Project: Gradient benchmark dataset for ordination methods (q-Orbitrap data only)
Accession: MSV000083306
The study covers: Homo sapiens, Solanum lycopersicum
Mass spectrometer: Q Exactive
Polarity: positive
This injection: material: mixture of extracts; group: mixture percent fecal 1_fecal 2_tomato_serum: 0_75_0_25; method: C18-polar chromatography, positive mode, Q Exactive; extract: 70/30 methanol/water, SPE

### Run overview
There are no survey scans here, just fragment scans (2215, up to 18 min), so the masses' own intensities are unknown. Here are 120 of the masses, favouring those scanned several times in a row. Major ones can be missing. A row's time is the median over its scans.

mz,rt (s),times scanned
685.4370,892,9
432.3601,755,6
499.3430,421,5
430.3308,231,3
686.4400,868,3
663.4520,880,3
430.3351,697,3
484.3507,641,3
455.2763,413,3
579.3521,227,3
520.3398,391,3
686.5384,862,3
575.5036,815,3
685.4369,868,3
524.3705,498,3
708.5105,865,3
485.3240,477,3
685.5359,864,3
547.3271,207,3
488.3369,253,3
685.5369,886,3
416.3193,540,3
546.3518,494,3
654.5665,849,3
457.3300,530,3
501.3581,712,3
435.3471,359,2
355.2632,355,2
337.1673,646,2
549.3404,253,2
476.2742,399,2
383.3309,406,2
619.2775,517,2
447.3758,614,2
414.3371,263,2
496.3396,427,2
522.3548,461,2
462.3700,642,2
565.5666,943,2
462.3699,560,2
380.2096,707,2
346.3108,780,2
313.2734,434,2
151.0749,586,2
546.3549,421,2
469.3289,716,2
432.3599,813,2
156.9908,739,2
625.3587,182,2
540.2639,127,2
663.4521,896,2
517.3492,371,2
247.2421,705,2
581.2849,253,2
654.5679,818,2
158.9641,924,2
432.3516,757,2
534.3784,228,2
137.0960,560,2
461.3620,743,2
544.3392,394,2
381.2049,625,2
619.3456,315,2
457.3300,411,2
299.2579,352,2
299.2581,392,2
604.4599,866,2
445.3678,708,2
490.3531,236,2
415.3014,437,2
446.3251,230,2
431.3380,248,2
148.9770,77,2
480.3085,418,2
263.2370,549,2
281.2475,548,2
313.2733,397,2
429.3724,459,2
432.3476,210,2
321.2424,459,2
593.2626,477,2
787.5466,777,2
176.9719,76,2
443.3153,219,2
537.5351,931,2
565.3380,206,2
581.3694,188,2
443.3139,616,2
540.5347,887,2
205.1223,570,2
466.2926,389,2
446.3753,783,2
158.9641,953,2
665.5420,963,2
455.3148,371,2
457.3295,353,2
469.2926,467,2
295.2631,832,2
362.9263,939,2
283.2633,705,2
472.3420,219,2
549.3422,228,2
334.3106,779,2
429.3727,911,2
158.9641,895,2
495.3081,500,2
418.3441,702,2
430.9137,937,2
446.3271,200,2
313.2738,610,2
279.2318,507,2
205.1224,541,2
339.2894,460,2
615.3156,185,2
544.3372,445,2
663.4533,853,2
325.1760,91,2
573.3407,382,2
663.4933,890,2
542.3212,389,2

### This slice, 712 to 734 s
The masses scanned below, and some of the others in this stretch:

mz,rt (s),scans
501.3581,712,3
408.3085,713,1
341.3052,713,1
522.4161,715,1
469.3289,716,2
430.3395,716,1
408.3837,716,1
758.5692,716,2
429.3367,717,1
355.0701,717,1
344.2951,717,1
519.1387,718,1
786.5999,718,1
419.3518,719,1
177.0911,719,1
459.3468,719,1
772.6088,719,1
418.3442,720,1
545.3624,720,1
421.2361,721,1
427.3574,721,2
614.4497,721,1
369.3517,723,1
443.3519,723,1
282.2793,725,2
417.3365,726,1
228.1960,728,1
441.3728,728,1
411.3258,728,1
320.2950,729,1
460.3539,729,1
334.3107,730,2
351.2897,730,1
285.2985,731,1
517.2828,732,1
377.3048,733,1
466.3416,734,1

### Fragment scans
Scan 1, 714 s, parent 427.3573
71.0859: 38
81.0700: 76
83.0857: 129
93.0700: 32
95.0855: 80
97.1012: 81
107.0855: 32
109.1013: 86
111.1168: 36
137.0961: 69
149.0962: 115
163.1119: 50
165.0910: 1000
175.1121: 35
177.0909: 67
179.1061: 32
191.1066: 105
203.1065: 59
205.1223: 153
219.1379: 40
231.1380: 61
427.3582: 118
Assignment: Composition C29H47O2+; not identified further. Estimated probability 0.94. Class: Prenol lipids.
Peak assignments:
  427.3582 precursor
  231.1380 C15H19O2+
  205.1223 C13H17O2+
  203.1065 C13H15O2+
  191.1066 C12H15O2+
  177.0909 C11H13O2+
  165.0910 C10H13O2+
  163.1119 C11H15O+
  149.0962 C10H13O+
  137.0961 C9H13O+
  109.1013 C8H13+
  97.1012 C7H13+
  95.0855 C7H11+
  83.0857 C6H11+
  81.0700 C6H9+

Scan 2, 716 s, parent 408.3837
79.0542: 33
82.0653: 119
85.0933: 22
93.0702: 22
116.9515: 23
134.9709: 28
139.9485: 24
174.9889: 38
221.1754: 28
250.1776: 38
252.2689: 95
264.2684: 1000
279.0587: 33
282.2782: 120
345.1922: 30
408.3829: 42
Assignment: Likely formula C26H51NO3 ([M+H-H2O]+, ion C26H50NO2+). Estimated probability 0.83. Class: Sphingolipids.
Peak assignments:
  408.3829 precursor
  282.2782 C18H36NO+
  264.2684 C18H34N+
  252.2689 C17H34N+
  82.0653 C5H8N+

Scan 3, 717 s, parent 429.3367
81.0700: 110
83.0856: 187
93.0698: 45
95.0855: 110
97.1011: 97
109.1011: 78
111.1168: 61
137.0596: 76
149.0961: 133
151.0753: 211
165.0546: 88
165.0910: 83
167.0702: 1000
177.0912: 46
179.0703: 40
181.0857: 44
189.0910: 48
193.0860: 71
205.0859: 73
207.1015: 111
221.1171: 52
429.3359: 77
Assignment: Composition C28H45O3+; not identified further. Estimated probability 0.99. Class: Prenol lipids.
Peak assignments:
  429.3359 precursor
  221.1171 C13H17O3+
  207.1015 C12H15O3+
  205.0859 C12H13O3+
  193.0860 C11H13O3+
  189.0910 C12H13O2+
  181.0857 C10H13O3+
  179.0703 C10H11O3+
  177.0912 C11H13O2+
  167.0702 C9H11O3+
  165.0910 C10H13O2+
  165.0546 C9H9O3+
  151.0753 C9H11O2+
  149.0961 C10H13O+
  137.0596 C8H9O2+
  111.1168 C8H15+
  109.1011 C8H13+
  97.1011 C7H13+
  95.0855 C7H11+
  93.0698 C7H9+
  83.0856 C6H11+
  81.0700 C6H9+

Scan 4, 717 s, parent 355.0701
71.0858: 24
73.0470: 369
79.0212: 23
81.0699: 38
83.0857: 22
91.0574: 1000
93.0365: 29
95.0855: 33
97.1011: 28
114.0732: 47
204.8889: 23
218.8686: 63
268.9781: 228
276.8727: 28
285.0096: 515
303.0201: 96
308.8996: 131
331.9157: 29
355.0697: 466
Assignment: Likely siloxane background ion. Estimated probability 0.95.

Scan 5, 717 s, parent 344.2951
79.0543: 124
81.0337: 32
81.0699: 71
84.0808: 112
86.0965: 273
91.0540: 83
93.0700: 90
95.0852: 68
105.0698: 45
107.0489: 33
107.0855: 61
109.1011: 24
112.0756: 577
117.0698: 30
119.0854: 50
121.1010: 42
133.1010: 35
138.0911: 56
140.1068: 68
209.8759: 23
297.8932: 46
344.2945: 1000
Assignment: Likely the lipid FA 18:4 amide of piperidine (C23H37NO, [M+H]+). Estimated probability 0.74.
Peak assignments:
  344.2945 precursor
  140.1068 C8H14NO+
  138.0911 C8H12NO+
  133.1010 C10H13+
  121.1010 C9H13+
  119.0854 C9H11+
  117.0698 C9H9+
  112.0756 C6H10NO+
  109.1011 C8H13+
  107.0855 C8H11+
  107.0489 C7H7O+
  105.0698 C8H9+
  95.0852 C7H11+
  93.0700 C7H9+
  91.0540 C7H7+
  86.0965 C5H12N+
  84.0808 C5H10N+
  81.0699 C6H9+
  81.0337 C5H5O+
  79.0543 C6H7+

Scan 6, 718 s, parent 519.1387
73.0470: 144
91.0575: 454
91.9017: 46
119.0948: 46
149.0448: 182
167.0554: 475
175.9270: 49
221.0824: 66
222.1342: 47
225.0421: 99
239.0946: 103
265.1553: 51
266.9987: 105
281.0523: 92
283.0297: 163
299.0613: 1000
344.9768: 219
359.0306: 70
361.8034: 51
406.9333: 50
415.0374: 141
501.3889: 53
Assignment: Likely siloxane background ion. Estimated probability 0.95.

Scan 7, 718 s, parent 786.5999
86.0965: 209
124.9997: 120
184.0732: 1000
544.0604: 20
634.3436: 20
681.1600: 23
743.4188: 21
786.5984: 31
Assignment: phosphatidylcholine; PC 36:2; C44H84NO8P; [M+H]+.
Peak assignments:
  786.5984 precursor
  184.0732 C5H15NO4P+
  124.9997 C2H6O4P+
  86.0965 C5H12N+

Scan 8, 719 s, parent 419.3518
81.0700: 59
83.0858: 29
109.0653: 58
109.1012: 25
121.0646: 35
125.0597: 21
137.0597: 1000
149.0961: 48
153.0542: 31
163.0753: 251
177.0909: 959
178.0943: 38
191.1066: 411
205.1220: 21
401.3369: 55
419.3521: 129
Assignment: Composition C27H47O3+; not identified further. Estimated probability 1.00. Class: Prenol lipids.
Peak assignments:
  419.3521 precursor
  191.1066 C12H15O2+
  177.0909 C11H13O2+
  163.0753 C10H11O2+
  149.0961 C10H13O+
  137.0597 C8H9O2+
  109.0653 C7H9O+
  81.0700 C6H9+

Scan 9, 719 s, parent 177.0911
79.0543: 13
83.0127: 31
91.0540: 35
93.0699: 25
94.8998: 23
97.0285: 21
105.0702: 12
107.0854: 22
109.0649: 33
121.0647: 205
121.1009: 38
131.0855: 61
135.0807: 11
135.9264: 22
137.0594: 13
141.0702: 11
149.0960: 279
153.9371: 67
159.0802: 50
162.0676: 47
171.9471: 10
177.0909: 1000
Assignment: Composition C11H13O2+; not identified further. Estimated probability 0.99.
Peak assignments:
  177.0909 precursor
  162.0676 C10H10O2+•
  159.0802 C11H11O+
  149.0960 C10H13O+
  137.0594 C8H9O2+
  135.0807 C9H11O+
  131.0855 C10H11+
  121.1009 C9H13+
  121.0647 C8H9O+
  109.0649 C7H9O+
  107.0854 C8H11+
  105.0702 C8H9+
  97.0285 C5H5O2+
  93.0699 C7H9+
  91.0540 C7H7+
  83.0127 C4H3O2+
  79.0543 C6H7+

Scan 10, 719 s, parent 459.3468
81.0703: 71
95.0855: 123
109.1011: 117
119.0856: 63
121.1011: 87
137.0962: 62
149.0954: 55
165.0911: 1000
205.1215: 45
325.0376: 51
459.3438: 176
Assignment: Composition C29H47O4+; not identified further. Estimated probability 1.00. Class: Prenol lipids.
Peak assignments:
  459.3438 precursor
  205.1215 C13H17O2+
  165.0911 C10H13O2+
  149.0954 C10H13O+
  137.0962 C9H13O+
  121.1011 C9H13+
  119.0856 C9H11+
  109.1011 C8H13+
  95.0855 C7H11+
  81.0703 C6H9+

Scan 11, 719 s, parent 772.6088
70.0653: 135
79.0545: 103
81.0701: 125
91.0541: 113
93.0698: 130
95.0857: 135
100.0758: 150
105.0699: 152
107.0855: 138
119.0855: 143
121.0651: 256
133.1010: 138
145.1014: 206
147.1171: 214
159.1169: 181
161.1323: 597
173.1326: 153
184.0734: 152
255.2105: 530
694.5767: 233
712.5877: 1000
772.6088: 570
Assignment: Mass differences fit C2H4O2 to 712.5877. Fragments with one fitting formula: 173.1326 C13H17+, 161.1323 C12H17+, 159.1169 C12H15+, 147.1171 C11H15+, 145.1014 C11H13+, 133.1010 C10H13+, 121.0651 C8H9O+, 119.0855 C9H11+, 107.0855 C8H11+, 105.0699 C8H9+, 100.0758 C5H10NO+, 95.0857 C7H11+, 93.0698 C7H9+, 91.0541 C7H7+, 81.0701 C6H9+, 79.0545 C6H7+, 70.0653 C4H8N+. Formula: undetermined. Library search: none.

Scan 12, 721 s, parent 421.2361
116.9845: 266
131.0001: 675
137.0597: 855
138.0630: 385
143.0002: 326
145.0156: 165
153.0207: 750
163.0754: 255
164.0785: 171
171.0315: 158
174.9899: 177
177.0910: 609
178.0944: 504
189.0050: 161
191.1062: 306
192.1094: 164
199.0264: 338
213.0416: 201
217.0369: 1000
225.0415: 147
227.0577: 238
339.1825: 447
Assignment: Fragments with one fitting formula: 137.0597 C8H9O2+. Formula: undetermined. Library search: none.

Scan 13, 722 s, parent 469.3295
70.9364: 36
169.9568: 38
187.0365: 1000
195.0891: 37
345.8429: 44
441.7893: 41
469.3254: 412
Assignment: Tentative composition C28H46NaO4+. Another ion of the same compound would help confirm this. Estimated probability 0.81.
Peak assignments:
  469.3254 precursor
  187.0365 C9H8NaO3+

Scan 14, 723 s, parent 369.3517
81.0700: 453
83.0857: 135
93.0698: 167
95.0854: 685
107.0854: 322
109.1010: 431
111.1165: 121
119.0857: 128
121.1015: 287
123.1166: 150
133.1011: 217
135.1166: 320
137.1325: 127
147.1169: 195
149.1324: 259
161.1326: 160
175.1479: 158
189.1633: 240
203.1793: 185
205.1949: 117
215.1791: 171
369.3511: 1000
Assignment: Composition C27H45+; not identified further. Estimated probability 1.00. Class: Steroids and steroid derivatives.
Peak assignments:
  369.3511 precursor
  215.1791 C16H23+
  205.1949 C15H25+
  203.1793 C15H23+
  189.1633 C14H21+
  175.1479 C13H19+
  161.1326 C12H17+
  149.1324 C11H17+
  147.1169 C11H15+
  137.1325 C10H17+
  135.1166 C10H15+
  133.1011 C10H13+
  123.1166 C9H15+
  121.1015 C9H13+
  119.0857 C9H11+
  111.1165 C8H15+
  109.1010 C8H13+
  107.0854 C8H11+
  95.0854 C7H11+
  93.0698 C7H9+
  83.0857 C6H11+
  81.0700 C6H9+

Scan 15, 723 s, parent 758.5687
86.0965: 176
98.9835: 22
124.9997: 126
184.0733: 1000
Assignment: Level 3: PC 34:2 | C42H80NO8P | [M+H]+.
Peak assignments:
  184.0733 C5H15NO4P+
  124.9997 C2H6O4P+
  86.0965 C5H12N+

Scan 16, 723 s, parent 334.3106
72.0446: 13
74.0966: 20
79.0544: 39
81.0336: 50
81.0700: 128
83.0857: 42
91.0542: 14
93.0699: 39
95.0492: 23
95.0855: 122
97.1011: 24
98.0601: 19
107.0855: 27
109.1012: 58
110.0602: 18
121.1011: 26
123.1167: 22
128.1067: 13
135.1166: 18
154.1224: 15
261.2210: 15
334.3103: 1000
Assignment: Composition C22H40NO+; not identified further. Estimated probability 1.00.
Peak assignments:
  334.3103 precursor
  261.2210 C18H29O+
  154.1224 C9H16NO+
  135.1166 C10H15+
  128.1067 C7H14NO+
  123.1167 C9H15+
  121.1011 C9H13+
  110.0602 C6H8NO+
  109.1012 C8H13+
  107.0855 C8H11+
  98.0601 C5H8NO+
  97.1011 C7H13+
  95.0855 C7H11+
  95.0492 C6H7O+
  93.0699 C7H9+
  91.0542 C7H7+
  83.0857 C6H11+
  81.0700 C6H9+
  81.0336 C5H5O+
  79.0544 C6H7+
  74.0966 C4H12N+
  72.0446 C3H6NO+

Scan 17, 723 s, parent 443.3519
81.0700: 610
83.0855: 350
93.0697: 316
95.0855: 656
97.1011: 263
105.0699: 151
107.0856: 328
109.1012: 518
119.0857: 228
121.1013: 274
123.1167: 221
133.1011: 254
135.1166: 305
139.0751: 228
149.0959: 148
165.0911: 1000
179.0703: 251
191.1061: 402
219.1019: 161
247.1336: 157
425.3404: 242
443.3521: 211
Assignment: Composition C29H47O3+; not identified further. Estimated probability 0.99.
Peak assignments:
  443.3521 precursor
  425.3404 C29H45O2+
  247.1336 C15H19O3+
  219.1019 C13H15O3+
  191.1061 C12H15O2+
  179.0703 C10H11O3+
  165.0911 C10H13O2+
  149.0959 C10H13O+
  139.0751 C8H11O2+
  135.1166 C10H15+
  133.1011 C10H13+
  123.1167 C9H15+
  121.1013 C9H13+
  119.0857 C9H11+
  109.1012 C8H13+
  107.0856 C8H11+
  105.0699 C8H9+
  97.1011 C7H13+
  95.0855 C7H11+
  93.0697 C7H9+
  83.0855 C6H11+
  81.0700 C6H9+

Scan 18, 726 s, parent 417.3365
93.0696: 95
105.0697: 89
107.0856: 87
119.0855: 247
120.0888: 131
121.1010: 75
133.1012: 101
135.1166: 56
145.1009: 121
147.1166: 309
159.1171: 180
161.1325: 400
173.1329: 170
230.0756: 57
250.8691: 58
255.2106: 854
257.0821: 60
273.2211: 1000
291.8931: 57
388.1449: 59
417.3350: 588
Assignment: [M+H]+ of C27H44O3. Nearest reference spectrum Tigogenin, CC1CCC2(OC1)OC1CC3C4CCC5CC(O)CCC5(C)C4CCC3(C)C1C2C; the fit is partial, so an isomer is as likely. (Prenol lipids).
Peak assignments:
  417.3350 precursor
  273.2211 C19H29O+
  255.2106 C19H27+
  173.1329 C13H17+
  161.1325 C12H17+
  159.1171 C12H15+
  147.1166 C11H15+
  145.1009 C11H13+
  135.1166 C10H15+
  133.1012 C10H13+
  121.1010 C9H13+
  119.0855 C9H11+
  107.0856 C8H11+
  105.0697 C8H9+
  93.0696 C7H9+

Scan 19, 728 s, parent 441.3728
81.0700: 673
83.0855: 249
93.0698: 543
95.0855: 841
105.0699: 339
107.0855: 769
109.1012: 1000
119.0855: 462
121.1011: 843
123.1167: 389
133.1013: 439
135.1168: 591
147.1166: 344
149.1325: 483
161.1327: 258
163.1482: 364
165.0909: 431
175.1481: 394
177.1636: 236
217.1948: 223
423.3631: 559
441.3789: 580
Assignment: Protopanaxatriol, C30H52O4, [M+H-2H2O]+, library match (level 2). SMILES CC(C)=CCCC(C)(O)C1CCC2(C)C1C(O)CC1C3(C)CCC(O)C(C)(C)C3C(O)CC12C. Class: Lipids and lipid-like molecules / Prenol lipids.
Peak assignments:
  423.3631 C30H47O+
  217.1948 C16H25+
  177.1636 C13H21+
  175.1481 C13H19+
  163.1482 C12H19+
  161.1327 C12H17+
  149.1325 C11H17+
  147.1166 C11H15+
  135.1168 C10H15+
  133.1013 C10H13+
  123.1167 C9H15+
  121.1011 C9H13+
  119.0855 C9H11+
  109.1012 C8H13+
  107.0855 C8H11+
  105.0699 C8H9+
  95.0855 C7H11+
  93.0698 C7H9+
  83.0855 C6H11+
  81.0700 C6H9+

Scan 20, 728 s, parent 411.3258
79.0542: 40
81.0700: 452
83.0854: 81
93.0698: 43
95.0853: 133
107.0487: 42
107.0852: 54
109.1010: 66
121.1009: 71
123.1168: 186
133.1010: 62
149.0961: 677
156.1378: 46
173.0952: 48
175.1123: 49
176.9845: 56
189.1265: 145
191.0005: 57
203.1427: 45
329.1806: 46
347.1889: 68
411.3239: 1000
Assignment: Likely formula C28H42O2 ([M+H]+, ion C28H43O2+). Estimated probability 0.80.
Peak assignments:
  411.3239 precursor
  203.1427 C14H19O+
  189.1265 C13H17O+
  175.1123 C12H15O+
  173.0952 C12H13O+
  149.0961 C10H13O+
  133.1010 C10H13+
  123.1168 C9H15+
  121.1009 C9H13+
  109.1010 C8H13+
  107.0852 C8H11+
  107.0487 C7H7O+
  95.0853 C7H11+
  93.0698 C7H9+
  83.0854 C6H11+
  81.0700 C6H9+
  79.0542 C6H7+
Chance of each structure for C28H42O2 [M+H]+:
  14% C=C(C=CC(C)C1CCC2C3C(=O)C=C4CC(O)CCC4(C)C3CCC12C)C(C)C (in silico)
  86% not listed

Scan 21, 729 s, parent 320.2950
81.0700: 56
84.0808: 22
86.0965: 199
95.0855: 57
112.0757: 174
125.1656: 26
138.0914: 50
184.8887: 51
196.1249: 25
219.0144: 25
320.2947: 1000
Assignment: A weak lead: FA 16:2 amide of piperidine, C21H37NO, [M+H]+. Estimated probability 0.63.
Peak assignments:
  320.2947 precursor
  138.0914 C8H12NO+
  112.0757 C6H10NO+
  95.0855 C7H11+
  86.0965 C5H12N+
  84.0808 C5H10N+
  81.0700 C6H9+

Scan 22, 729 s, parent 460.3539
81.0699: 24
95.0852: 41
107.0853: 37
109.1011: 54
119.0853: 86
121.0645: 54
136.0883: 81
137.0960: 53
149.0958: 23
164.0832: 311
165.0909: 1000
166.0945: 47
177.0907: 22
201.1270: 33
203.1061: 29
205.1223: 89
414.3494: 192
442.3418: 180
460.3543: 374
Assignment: Mass differences fit CH2O2 to 414.3494. Formula candidates: C27H46N3O3+, score 0.84; C25H51NO4P+, score 0.15. Top candidate: [M+H]+ of C27H45N3O3. Under C27H46N3O3+: assigned ions: 442.3418 C27H44N3O2+, 205.1223 C13H17O2+, 165.0909 C10H13O2+, 137.0960 C9H13O+, 121.0645 C8H9O+, 119.0853 C9H11+, 109.1011 C8H13+, 95.0852 C7H11+. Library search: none.

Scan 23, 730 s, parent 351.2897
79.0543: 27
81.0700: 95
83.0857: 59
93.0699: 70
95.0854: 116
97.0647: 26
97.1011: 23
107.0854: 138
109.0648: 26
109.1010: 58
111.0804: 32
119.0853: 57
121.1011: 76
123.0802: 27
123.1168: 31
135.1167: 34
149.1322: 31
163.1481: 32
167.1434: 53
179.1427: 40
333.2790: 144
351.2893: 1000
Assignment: [M+H]+ of C22H38O3; a weak lead is 3,4-Dimethyl-5-pentyl-2-furanundecanoic acid, CCCCCc1oc(CCCCCCCCCCC(=O)O)c(C)c1C or something close to it. Estimated probability 0.52.
Peak assignments:
  351.2893 precursor
  333.2790 C22H37O2+
  179.1427 C12H19O+
  167.1434 C11H19O+
  163.1481 C12H19+
  149.1322 C11H17+
  135.1167 C10H15+
  123.1168 C9H15+
  123.0802 C8H11O+
  121.1011 C9H13+
  119.0853 C9H11+
  111.0804 C7H11O+
  109.1010 C8H13+
  109.0648 C7H9O+
  107.0854 C8H11+
  97.1011 C7H13+
  97.0647 C6H9O+
  95.0854 C7H11+
  93.0699 C7H9+
  83.0857 C6H11+
  81.0700 C6H9+
  79.0543 C6H7+
Chance of each structure for C22H38O3 [M+H]+:
  41% 3,4-Dimethyl-5-pentyl-2-furanundecanoic acid, CCCCCc1oc(CCCCCCCCCCC(=O)O)c(C)c1C
  59% not listed

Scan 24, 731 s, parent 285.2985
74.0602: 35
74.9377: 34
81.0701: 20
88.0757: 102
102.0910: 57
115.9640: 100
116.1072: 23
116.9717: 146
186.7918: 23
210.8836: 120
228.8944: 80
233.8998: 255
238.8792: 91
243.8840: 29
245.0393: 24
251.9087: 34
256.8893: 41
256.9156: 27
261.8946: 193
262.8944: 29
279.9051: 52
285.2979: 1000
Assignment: Fragments with one fitting formula: 81.0701 C6H9+, 74.0602 C3H8NO+. Formula: undetermined. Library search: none.

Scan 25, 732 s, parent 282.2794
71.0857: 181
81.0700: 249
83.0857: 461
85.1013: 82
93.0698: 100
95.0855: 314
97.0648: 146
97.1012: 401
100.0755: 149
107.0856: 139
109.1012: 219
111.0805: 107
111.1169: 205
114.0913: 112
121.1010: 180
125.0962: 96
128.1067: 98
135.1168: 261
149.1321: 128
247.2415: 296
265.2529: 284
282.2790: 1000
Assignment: A weak lead: FA 18:1 amide, C18H35NO, [M+H]+. Estimated probability 0.52.
Peak assignments:
  282.2790 precursor
  265.2529 C18H33O+
  247.2415 C18H31+
  149.1321 C11H17+
  135.1168 C10H15+
  128.1067 C7H14NO+
  125.0962 C8H13O+
  121.1010 C9H13+
  114.0913 C6H12NO+
  111.1169 C8H15+
  111.0805 C7H11O+
  109.1012 C8H13+
  107.0856 C8H11+
  100.0755 C5H10NO+
  97.1012 C7H13+
  97.0648 C6H9O+
  95.0855 C7H11+
  93.0698 C7H9+
  85.1013 C6H13+
  83.0857 C6H11+
  81.0700 C6H9+
  71.0857 C5H11+

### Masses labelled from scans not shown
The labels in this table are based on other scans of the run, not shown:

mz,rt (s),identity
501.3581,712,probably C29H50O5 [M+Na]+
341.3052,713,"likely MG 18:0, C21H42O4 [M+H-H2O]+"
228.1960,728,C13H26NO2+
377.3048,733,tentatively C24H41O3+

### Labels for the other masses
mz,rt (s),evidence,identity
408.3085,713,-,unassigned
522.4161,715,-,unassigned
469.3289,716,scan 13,tentatively C28H46NaO4+
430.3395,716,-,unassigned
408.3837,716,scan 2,probably C26H51NO3 [M+H-H2O]+
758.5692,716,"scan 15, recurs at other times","PC 34:2, C42H80NO8P [M+H]+ (perhaps background, or a peak's tail)"
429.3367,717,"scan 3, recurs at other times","C28H45O3+ (perhaps background, or a peak's tail)"
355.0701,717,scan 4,probably a siloxane background ion
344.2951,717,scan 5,"likely FA 18:4 amide of piperidine, C23H37NO [M+H]+"
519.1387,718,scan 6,probably a siloxane background ion
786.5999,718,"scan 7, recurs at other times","PC 36:2, C44H84NO8P [M+H]+ (perhaps background, or a peak's tail)"
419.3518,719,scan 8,C27H47O3+
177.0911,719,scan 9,C11H13O2+
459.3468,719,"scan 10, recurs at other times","C29H47O4+ (perhaps background, or a peak's tail)"
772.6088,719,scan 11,unassigned
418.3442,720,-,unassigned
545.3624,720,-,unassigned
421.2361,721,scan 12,unassigned
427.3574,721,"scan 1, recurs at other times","C29H47O2+ (perhaps background, or a peak's tail)"
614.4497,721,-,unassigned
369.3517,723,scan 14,C27H45+
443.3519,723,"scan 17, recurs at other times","C29H47O3+ (perhaps background, or a peak's tail)"
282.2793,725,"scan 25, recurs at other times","tentatively FA 18:1 amide, C18H35NO [M+H]+, usually a lab contaminant (perhaps background, or a peak's tail)"
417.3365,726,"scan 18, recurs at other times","tentatively Tigogenin or an isomer, C27H44O3 [M+H]+ (perhaps background, or a peak's tail)"
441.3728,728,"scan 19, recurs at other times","putatively Protopanaxatriol, C30H52O4 [M+H-2H2O]+ (perhaps background, or a peak's tail)"
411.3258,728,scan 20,probably C28H42O2 [M+H]+
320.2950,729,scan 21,"tentatively FA 16:2 amide of piperidine, C21H37NO [M+H]+"
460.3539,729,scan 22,unassigned
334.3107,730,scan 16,C22H40NO+
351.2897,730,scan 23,"tentatively 3,4-Dimethyl-5-pentyl-2-furanundecanoic acid or an isomer, C22H38O3 [M+H]+"
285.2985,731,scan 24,unassigned
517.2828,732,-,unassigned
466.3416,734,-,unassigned